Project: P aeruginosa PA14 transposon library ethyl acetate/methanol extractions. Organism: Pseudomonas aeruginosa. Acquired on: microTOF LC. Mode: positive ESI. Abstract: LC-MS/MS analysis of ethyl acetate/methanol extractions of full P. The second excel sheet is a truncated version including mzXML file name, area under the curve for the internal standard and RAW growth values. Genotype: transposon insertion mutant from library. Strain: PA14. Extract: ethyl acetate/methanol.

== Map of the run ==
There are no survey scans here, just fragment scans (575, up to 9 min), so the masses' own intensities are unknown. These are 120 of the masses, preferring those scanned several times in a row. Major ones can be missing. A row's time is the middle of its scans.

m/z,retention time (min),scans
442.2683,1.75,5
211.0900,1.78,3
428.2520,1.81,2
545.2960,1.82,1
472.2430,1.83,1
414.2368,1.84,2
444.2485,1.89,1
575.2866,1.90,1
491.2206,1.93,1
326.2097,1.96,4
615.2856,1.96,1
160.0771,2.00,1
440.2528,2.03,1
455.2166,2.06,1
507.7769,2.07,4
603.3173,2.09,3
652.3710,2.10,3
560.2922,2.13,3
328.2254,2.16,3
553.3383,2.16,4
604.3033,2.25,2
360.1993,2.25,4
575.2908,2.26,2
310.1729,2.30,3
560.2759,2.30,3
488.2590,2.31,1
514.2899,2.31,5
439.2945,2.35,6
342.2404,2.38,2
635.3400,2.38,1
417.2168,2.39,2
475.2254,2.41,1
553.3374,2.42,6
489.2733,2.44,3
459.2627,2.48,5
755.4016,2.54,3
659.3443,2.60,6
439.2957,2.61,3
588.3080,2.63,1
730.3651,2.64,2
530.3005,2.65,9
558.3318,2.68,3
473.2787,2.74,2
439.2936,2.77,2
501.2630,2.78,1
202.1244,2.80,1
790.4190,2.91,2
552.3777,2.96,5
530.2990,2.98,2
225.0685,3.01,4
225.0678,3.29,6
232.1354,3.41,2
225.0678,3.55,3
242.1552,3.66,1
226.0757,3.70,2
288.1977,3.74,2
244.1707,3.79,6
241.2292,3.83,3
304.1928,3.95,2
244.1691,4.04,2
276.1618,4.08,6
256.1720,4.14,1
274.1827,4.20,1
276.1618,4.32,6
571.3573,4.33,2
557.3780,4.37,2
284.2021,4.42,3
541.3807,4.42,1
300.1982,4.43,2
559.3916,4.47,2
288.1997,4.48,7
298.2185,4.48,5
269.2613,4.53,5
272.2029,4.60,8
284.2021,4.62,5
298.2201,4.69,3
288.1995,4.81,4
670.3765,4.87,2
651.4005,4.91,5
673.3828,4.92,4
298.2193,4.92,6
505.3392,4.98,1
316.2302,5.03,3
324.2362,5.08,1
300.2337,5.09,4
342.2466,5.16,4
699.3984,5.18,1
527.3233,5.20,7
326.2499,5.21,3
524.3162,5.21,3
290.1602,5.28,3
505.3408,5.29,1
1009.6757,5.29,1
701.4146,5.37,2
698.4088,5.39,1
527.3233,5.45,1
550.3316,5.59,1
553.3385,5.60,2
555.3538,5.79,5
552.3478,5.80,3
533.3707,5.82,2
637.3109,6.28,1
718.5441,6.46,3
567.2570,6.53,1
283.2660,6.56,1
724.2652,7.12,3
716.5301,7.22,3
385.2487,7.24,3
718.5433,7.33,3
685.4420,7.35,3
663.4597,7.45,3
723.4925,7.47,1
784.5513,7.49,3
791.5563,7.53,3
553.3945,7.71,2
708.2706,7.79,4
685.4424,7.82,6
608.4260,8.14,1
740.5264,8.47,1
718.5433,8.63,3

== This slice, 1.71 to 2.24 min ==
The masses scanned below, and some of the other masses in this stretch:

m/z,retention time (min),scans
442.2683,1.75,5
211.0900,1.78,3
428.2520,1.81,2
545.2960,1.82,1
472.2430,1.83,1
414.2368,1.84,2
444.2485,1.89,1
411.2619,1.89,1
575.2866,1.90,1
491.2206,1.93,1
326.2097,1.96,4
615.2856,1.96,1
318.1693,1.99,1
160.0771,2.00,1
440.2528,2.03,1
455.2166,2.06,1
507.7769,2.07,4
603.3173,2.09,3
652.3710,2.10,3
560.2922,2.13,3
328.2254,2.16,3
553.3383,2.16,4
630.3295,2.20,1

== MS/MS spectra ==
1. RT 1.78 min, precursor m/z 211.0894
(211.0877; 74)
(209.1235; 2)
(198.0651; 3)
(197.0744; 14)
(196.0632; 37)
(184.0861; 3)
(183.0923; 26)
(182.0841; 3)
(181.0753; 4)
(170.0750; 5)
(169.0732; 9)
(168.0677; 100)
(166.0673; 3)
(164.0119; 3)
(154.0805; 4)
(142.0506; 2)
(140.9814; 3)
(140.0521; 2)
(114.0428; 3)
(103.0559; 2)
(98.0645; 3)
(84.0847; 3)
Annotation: [M+H]+ of C13H10N2O, probably Pyocyanin, C[n+]1c2ccccc2nc2c([O-])cccc21.
Peaks: 181.0753 C12H9N2+ (loss of CH2O); 183.0923 C12H11N2+ (loss of CO); 211.0877 C13H11N2O+ precursor
Ranked candidates for C13H10N2O [M+H]+: Pyocyanin, C[n+]1c2ccccc2nc2c([O-])cccc21, p=87%; other, p=13%

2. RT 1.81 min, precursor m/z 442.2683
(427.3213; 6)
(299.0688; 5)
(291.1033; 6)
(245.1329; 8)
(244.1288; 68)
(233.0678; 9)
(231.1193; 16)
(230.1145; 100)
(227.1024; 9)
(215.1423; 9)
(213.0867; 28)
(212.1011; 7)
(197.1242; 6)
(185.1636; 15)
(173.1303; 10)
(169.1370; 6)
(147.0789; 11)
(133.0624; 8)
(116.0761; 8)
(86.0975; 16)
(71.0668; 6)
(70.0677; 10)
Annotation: Ion C20H36N5O6+, likely [M+H]+ of C20H35N5O6; structure open.
Peaks: 86.0975 C5H12N+; 133.0624 C4H9N2O3+; 173.1303 C8H17N2O2+; 185.1636 C10H21N2O+; 197.1242 C5H17N4O4+; 213.0867 C9H13N2O4+; 215.1423 C15H19O+; 227.1024 C10H15N2O4+; 230.1145 C9H16N3O4+; 233.0678 C10H9N4O3+; 244.1288 C10H18N3O4+ (loss of C10H18N2O2)
Ranked candidates for C20H35N5O6 [M+H]+: CCC(C)C(N)C(=O)NC(C(=O)N1CCCC1C(=O)NC(CC(N)=O)C(=O)O)C(C)C (in silico), p=6%; CC(C)CC(N)C(=O)NC(C(=O)N1CCCC1C(=O)NC(CC(N)=O)C(=O)O)C(C)C (in silico), p=4%; other, p=90%

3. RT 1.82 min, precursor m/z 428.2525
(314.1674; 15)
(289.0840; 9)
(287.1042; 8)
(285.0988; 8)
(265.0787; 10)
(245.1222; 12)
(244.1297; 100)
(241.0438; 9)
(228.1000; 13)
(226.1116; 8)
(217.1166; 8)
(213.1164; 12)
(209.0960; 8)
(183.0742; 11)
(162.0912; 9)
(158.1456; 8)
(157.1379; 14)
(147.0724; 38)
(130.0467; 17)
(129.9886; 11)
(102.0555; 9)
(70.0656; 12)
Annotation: Ion C19H34N5O6+, likely [M+H]+ of C19H33N5O6; structure open. Class: Polypeptides. This scan alone may not settle the call.
Peaks: 70.0656 C4H8N+; 102.0555 C4H8NO2+; 162.0912 C10H12NO+; 209.0960 C15H13O+; 241.0438 C9H9N2O6+ (loss of C10H25N3); 244.1297 C10H18N3O4+ (loss of C9H16N2O2); 245.1222 C9H17N4O4+ (loss of C10H17NO2); 314.1674 C14H24N3O5+ (loss of C5H10N2O)
Ranked candidates for C19H33N5O6 [M+H]+: CCC(C)C(NC(=O)C(C)N)C(=O)N1CCCC1C(=O)NC(CCC(N)=O)C(=O)O (in silico), p=11%; CC(C)CC(NC(=O)C(C)N)C(=O)N1CCCC1C(=O)NC(CCC(N)=O)C(=O)O (in silico), p=7%; other, p=82%

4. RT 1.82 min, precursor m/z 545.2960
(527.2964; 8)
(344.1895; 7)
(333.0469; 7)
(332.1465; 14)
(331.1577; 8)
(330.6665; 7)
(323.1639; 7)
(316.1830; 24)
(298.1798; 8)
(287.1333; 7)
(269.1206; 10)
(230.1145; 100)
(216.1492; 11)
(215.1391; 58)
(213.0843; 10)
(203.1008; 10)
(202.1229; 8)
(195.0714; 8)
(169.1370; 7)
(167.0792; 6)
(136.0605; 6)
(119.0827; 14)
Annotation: Ion C23H41N6O9+, likely [M+H]+ of C23H40N6O9; structure open. This scan alone may not settle the call.
Peaks: 119.0827 C4H11N2O2+; 195.0714 C4H11N4O5+; 202.1229 C13H16NO+; 215.1391 C10H19N2O3+; 216.1492 C13H18N3+; 230.1145 C9H16N3O4+; 298.1798 C19H24NO2+; 332.1465 C13H22N3O7+
Ranked candidates for C23H40N6O9 [M+H]+: CC(C)C(NC(=O)C1CCCN1C(=O)C(NC(=O)C(CCC(N)=O)NC(=O)C(N)C(C)O)C(C)O)C(=O)O (in silico), p=18%; other, p=82%

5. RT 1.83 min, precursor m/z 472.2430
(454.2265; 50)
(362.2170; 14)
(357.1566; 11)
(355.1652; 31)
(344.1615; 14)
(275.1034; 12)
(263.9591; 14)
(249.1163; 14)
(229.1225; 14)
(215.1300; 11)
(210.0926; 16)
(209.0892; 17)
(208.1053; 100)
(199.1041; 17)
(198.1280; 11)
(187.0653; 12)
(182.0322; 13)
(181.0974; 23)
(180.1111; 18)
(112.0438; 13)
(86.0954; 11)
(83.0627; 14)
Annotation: Ion C20H34N5O8+, likely [M+H]+ of C20H33N5O8; structure open. This scan alone may not settle the call.
Peaks: 86.0954 C5H12N+; 181.0974 C9H13N2O2+; 198.1280 C14H16N+; 199.1041 C4H15N4O5+; 209.0892 C5H13N4O5+; 210.0926 C14H12NO+; 229.1225 C15H17O2+; 249.1163 C15H13N4+; 344.1615 C18H22N3O4+; 454.2265 C20H32N5O7+ (loss of H2O)

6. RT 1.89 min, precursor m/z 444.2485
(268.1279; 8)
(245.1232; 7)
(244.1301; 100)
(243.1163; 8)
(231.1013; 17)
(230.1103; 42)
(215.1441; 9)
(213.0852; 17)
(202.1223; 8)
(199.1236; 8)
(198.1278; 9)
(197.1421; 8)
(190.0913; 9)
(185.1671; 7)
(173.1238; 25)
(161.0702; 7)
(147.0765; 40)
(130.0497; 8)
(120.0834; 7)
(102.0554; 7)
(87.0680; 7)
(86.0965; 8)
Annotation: Ion C19H34N5O7+, likely [M+H]+ of C19H33N5O7; structure open. This scan alone may not settle the call.
Peaks: 86.0965 C5H12N+; 102.0554 C4H8NO2+; 130.0497 C5H8NO3+; 147.0765 C5H11N2O3+; 161.0702 C9H9N2O+; 190.0913 C5H12N5O3+; 198.1278 C14H16N+; 199.1236 C13H15N2+; 202.1223 C13H16NO+; 215.1441 C15H19O+; 231.1013 C14H15O3+; 244.1301 C10H18N3O4+; 245.1232 C9H17N4O4+ (loss of C10H17NO3)
Ranked candidates for C19H33N5O7 [M+H]+: CC(C)C(NC(=O)C(N)C(C)O)C(=O)N1CCCC1C(=O)NC(CCC(N)=O)C(=O)O (in silico), p=6%; CCC(C)C(NC(=O)C(N)CO)C(=O)N1CCCC1C(=O)NC(CCC(N)=O)C(=O)O (in silico), p=4%; other, p=90%

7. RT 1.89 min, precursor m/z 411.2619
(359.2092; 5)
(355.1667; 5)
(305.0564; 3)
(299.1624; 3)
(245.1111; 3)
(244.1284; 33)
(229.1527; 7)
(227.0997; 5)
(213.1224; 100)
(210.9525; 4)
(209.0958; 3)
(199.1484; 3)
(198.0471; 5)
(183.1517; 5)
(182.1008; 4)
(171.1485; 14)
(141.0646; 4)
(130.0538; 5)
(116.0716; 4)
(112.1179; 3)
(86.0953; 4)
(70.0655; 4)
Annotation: Tentatively CC(C)C(N)C(=O)NC(C(=O)N1CCCC1C(=O)N1CCCC1C(=O)O)C(C)C or a related isomer (C20H34N4O5, [M+H]+).
Peaks: 70.0655 C4H8N+; 116.0716 C5H10NO2+; 141.0646 C6H9N2O2+; 171.1485 C9H19N2O+; 213.1224 C10H17N2O3+ (loss of C10H18N2O2); 229.1527 C11H21N2O3+ (loss of C9H14N2O2); 244.1284 C10H18N3O4+ (loss of C10H17NO); 359.2092 C19H27N4O3+

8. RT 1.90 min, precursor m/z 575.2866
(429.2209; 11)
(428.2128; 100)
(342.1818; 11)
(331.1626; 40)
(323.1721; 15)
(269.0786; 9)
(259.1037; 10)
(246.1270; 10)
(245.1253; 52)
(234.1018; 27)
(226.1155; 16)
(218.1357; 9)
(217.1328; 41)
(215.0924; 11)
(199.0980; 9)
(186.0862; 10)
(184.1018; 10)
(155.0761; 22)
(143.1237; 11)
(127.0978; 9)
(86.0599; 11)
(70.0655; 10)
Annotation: [M+H]+ of C27H38N6O8; probably NC(=O)CCC(NC(=O)C1CCCN1C(=O)C1CCCN1C(=O)C(N)Cc1ccccc1)C(=O)NC(CO)C(=O)O or a near isomer. This scan alone may not settle the call.
Peaks: 70.0655 C4H8N+; 86.0599 C4H8NO+; 127.0978 C5H11N4+; 186.0862 C7H12N3O3+; 217.1328 C13H17N2O+; 226.1155 C5H16N5O5+; 234.1018 C15H12N3+; 245.1253 C9H17N4O4+; 259.1037 C9H15N4O5+

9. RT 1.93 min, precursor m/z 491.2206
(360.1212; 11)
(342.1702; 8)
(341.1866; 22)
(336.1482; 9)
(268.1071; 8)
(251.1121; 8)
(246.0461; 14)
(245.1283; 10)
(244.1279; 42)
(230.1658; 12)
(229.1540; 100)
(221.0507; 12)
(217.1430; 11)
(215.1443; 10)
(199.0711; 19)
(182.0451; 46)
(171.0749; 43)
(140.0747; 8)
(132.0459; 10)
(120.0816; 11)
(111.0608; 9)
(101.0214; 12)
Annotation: Ion C20H35N4O8S+, likely [M+H]+ of C20H34N4O8S; structure open. This scan alone may not settle the call.
Peaks: 120.0816 C8H10N+; 171.0749 C7H11N2O3+; 182.0451 C8H8NO4+; 199.0711 C8H11N2O4+; 229.1540 C11H21N2O3+; 244.1279 C10H18N3O4+; 268.1071 C15H14N3O2+; 336.1482 C14H26NO6S+ (loss of C6H9N3O2); 360.1212 C14H22N3O6S+ (loss of C6H13NO2)

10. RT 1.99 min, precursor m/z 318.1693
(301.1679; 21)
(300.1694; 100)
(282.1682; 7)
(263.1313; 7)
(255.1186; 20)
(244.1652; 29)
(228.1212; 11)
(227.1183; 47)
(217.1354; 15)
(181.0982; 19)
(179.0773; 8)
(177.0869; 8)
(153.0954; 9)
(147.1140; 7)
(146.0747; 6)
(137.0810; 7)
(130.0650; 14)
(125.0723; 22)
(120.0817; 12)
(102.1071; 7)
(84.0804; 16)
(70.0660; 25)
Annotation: Best ion formula, uncertain: C18H24NO4+. This scan alone may not settle the call. Much of the strong signal is not assigned to this ion.

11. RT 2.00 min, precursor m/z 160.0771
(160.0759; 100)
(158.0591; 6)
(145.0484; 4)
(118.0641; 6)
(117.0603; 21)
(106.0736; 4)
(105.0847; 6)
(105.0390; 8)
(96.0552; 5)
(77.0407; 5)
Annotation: The ion is C10H10NO+.

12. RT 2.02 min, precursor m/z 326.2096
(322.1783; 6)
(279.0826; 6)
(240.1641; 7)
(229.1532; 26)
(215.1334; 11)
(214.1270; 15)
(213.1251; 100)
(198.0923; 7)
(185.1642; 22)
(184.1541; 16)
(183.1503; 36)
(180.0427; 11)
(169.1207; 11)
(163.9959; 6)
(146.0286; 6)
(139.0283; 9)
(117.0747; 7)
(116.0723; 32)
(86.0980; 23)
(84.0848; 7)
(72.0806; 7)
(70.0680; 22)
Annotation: Best ion formula, uncertain: C16H28N3O4+.
Peaks: 72.0806 C4H10N+; 86.0980 C5H12N+; 116.0723 C5H10NO2+; 183.1503 C10H19N2O+ (loss of C6H9NO3); 185.1642 C10H21N2O+ (loss of C6H7NO3); 198.0923 C13H12NO+; 229.1532 C11H21N2O3+ (loss of C5H7NO)
Ranked candidates for C16H27N3O4 [M+H]+: Ile-Pro-Pro, CCC(C)C(N)C(=O)N1CCCC1C(=O)N1CCCC1C(=O)O, p=32%; Leu-Pro-Pro, CC(C)CC(N)C(=O)N1CCCC1C(=O)N1CCCC1C(=O)O, p=17%; other, p=51%

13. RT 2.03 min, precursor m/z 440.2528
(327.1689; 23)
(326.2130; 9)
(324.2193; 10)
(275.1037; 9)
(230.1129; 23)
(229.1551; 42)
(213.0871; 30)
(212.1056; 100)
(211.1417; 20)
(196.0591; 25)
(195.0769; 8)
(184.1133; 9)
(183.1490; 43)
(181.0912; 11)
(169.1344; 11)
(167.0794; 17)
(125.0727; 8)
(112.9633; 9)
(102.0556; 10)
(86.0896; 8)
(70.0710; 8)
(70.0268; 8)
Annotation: Ion C20H34N5O6+, likely [M+H]+ of C20H33N5O6; structure open. This scan alone may not settle the call.
Peaks: 102.0556 C4H8NO2+; 125.0727 C6H9N2O+; 169.1344 C9H17N2O+; 181.0912 C4H13N4O4+; 183.1490 C10H19N2O+; 184.1133 C13H14N+; 195.0769 C9H11N2O3+; 213.0871 C9H13N2O4+; 229.1551 C11H21N2O3+; 230.1129 C9H16N3O4+
Ranked candidates for C20H33N5O6 [M+H]+: CCC(C)C(N)C(=O)N1CCCC1C(=O)NC(CC(N)=O)C(=O)N1CCCC1C(=O)O (in silico), p=5%; CC(C)CC(N)C(=O)N1CCCC1C(=O)NC(CC(N)=O)C(=O)N1CCCC1C(=O)O (in silico), p=5%; other, p=90%

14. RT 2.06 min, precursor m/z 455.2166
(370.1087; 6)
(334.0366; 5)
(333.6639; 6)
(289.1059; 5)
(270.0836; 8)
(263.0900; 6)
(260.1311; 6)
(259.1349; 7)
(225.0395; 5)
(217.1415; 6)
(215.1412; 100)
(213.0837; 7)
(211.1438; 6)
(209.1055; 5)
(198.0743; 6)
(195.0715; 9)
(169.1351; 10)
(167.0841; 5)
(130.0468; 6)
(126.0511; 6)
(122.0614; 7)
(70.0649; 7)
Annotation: Ion C20H31N4O8+, likely [M+H]+ of C20H30N4O8; structure open. This scan alone may not settle the call.
Peaks: 70.0649 C4H8N+; 122.0614 C7H8NO+; 167.0841 C13H11+; 169.1351 C9H17N2O+; 195.0715 C4H11N4O5+; 211.1438 C11H19N2O2+; 213.0837 C4H13N4O6+; 259.1349 C16H19O3+ (loss of C4H12N4O5)
Ranked candidates for C20H30N4O8 [M+H]+: CC(C)C(NC(=O)C1CCCN1C(=O)C(CCC(=O)O)NC(=O)C1CCC(=O)N1)C(=O)O (in silico), p=13%; other, p=87%

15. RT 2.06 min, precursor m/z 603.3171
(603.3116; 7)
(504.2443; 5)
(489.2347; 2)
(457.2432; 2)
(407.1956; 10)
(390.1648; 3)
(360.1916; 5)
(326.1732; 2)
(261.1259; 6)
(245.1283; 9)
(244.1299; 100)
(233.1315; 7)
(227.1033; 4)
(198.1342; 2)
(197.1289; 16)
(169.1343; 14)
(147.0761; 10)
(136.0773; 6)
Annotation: [M+H]+ of C29H42N6O8; probably CC(C)C(N)C(=O)N1CCCC1C(=O)NC(Cc1ccc(O)cc1)C(=O)N1CCCC1C(=O)NC(CCC(N)=O)C(=O)O or a near isomer. Class: Polypeptides. This scan alone may not settle the call.
Peaks: 136.0773 C8H10NO+; 147.0761 C5H11N2O3+; 169.1343 C9H17N2O+; 197.1289 C10H17N2O2+; 233.1315 C18H17+; 244.1299 C10H18N3O4+; 245.1283 C14H17N2O2+; 504.2443 C24H34N5O7+ (loss of C5H9NO); 603.3116 C29H43N6O8+ precursor

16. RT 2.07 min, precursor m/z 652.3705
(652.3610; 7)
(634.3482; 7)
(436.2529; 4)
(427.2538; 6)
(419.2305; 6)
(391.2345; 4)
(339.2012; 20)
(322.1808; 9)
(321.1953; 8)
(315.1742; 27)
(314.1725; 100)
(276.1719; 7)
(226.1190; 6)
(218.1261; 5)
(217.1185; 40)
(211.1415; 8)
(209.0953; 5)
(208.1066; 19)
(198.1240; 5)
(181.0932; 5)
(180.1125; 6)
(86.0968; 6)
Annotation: Ion C30H50N7O9+, likely [M+H]+ of C30H49N7O9; structure open.
Peaks: 86.0968 C5H12N+; 180.1125 C9H14N3O+; 181.0932 C4H13N4O4+; 198.1240 C9H16N3O2+; 209.0953 C15H13O+; 211.1415 C6H19N4O4+; 226.1190 C10H16N3O3+; 634.3482 C30H48N7O8+ (loss of H2O); 652.3610 C30H50N7O9+ precursor
Ranked candidates for C30H49N7O9 [M+H]+: CC(C)CC(NC(=O)C1CCCN1C(=O)C(N)CCC(N)=O)C(=O)N1CCCC1C(=O)N1CCCC1C(=O)NC(C(=O)O)C(C)O (in silico), p=13%; other, p=87%

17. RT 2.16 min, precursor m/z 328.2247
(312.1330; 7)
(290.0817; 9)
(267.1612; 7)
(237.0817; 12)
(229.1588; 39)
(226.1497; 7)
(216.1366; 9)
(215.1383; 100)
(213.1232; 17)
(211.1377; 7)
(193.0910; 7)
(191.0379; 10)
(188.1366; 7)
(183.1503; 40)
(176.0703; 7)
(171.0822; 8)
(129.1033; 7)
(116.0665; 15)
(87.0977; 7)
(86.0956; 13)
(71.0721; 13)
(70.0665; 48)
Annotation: Best ion formula, uncertain: C16H30N3O4+.
Peaks: 70.0665 C4H8N+; 86.0956 C5H12N+; 129.1033 C6H13N2O+ (loss of C10H17NO3); 171.0822 C12H11O+; 176.0703 C10H10NO2+; 183.1503 C10H19N2O+ (loss of C6H11NO3); 213.1232 C10H17N2O3+ (loss of C6H13NO); 215.1383 C10H19N2O3+ (loss of C6H11NO); 267.1612 C15H23O4+ (loss of CH7N3)
Ranked candidates for C16H29N3O4 [M+H]+: Ile-Pro-Val, CCC(C)C(N)C(=O)N1CCCC1C(=O)NC(C(=O)O)C(C)C, p=19%; CCC(C)C(NC(=O)C1CCCN1C(=O)C(N)C(C)C)C(=O)O, p=10%; Leu-Pro-Val, CC(C)CC(N)C(=O)N1CCCC1C(=O)NC(C(=O)O)C(C)C, p=3%; other, p=68%

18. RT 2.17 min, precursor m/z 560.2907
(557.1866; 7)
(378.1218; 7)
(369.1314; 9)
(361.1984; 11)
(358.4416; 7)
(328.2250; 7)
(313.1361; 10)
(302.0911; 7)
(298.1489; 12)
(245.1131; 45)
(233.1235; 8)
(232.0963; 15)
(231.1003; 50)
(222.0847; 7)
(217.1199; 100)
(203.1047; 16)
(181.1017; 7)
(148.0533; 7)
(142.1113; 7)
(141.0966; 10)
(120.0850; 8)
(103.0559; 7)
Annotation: Ion C24H42N5O10+, likely [M+H]+ of C24H41N5O10; structure open. This scan alone may not settle the call.
Peaks: 103.0559 C8H7+; 181.1017 C14H13+; 231.1003 C14H15O3+; 232.0963 C13H14NO3+; 233.1235 C8H17N4O4+; 245.1131 C10H17N2O5+; 378.1218 C12H20N5O9+ (loss of C12H22O)
Ranked candidates for C24H41N5O10 [M+H]+: CCC(C)C(NC(=O)C(CCC(=O)O)NC(=O)C(N)C(C)O)C(=O)N1CCCC1C(=O)NC(C(=O)O)C(C)O (in silico), p=10%; CC(C)CC(NC(=O)C(CCC(=O)O)NC(=O)C(N)C(C)O)C(=O)N1CCCC1C(=O)NC(C(=O)O)C(C)O (in silico), p=6%; other, p=84%

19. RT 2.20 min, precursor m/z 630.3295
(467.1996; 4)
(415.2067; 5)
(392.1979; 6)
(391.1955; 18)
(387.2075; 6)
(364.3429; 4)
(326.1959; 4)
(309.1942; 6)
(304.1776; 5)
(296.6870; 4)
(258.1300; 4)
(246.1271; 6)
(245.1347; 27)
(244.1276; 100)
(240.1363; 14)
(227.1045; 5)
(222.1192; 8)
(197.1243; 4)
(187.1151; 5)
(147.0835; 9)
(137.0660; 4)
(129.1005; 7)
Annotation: Ion C30H44N7O8+, likely [M+H]+ of C30H43N7O8; structure open. This scan alone may not settle the call.
Peaks: 197.1243 C5H17N4O4+; 222.1192 C6H16N5O4+; 246.1271 C18H16N+; 387.2075 C25H27N2O2+
Ranked candidates for C30H43N7O8 [M+H]+: NCCCCC(NC(=O)C1CCC(=O)N1)C(=O)NC(Cc1ccccc1)C(=O)N1CCCC1C(=O)NC(CCC(N)=O)C(=O)O (in silico), p=13%; other, p=87%

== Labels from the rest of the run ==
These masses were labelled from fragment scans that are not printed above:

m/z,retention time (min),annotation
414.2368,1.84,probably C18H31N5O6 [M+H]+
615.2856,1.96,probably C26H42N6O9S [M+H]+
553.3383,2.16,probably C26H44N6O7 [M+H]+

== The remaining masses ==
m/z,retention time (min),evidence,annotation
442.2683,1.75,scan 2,probably C20H35N5O6 [M+H]+
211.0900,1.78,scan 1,"likely Pyocyanin, C13H10N2O [M+H]+"
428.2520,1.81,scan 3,probably C19H33N5O6 [M+H]+
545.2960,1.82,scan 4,probably C23H40N6O9 [M+H]+
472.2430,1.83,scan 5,probably C20H33N5O8 [M+H]+
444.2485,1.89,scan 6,probably C19H33N5O7 [M+H]+
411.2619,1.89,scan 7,"tentatively CC(C)C(N)C(=O)NC(C(=O)N1CCCC1C(=O)N1CCCC1C(=O)O)C(C)C or an isomer, C20H34N4O5 [M+H]+"
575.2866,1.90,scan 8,"likely NC(=O)CCC(NC(=O)C1CCCN1C(=O)C1CCCN1C(=O)C(N)Cc1ccccc1)C(=O)NC(CO)C(=O)O or an isomer, C27H38N6O8 [M+H]+"
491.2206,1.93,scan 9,probably C20H34N4O8S [M+H]+
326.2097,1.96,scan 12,tentatively C16H28N3O4+
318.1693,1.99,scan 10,tentatively C18H24NO4+ (the spectrum may be mixed)
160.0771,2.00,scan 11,probably C10H10NO+
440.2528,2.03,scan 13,probably C20H33N5O6 [M+H]+
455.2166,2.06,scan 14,probably C20H30N4O8 [M+H]+
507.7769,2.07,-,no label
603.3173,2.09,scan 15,"likely CC(C)C(N)C(=O)N1CCCC1C(=O)NC(Cc1ccc(O)cc1)C(=O)N1CCCC1C(=O)NC(CCC(N)=O)C(=O)O or an isomer, C29H42N6O8 [M+H]+"
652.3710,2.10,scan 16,probably C30H49N7O9 [M+H]+
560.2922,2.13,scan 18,probably C24H41N5O10 [M+H]+
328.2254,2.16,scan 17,tentatively C16H30N3O4+
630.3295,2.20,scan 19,probably C30H43N7O8 [M+H]+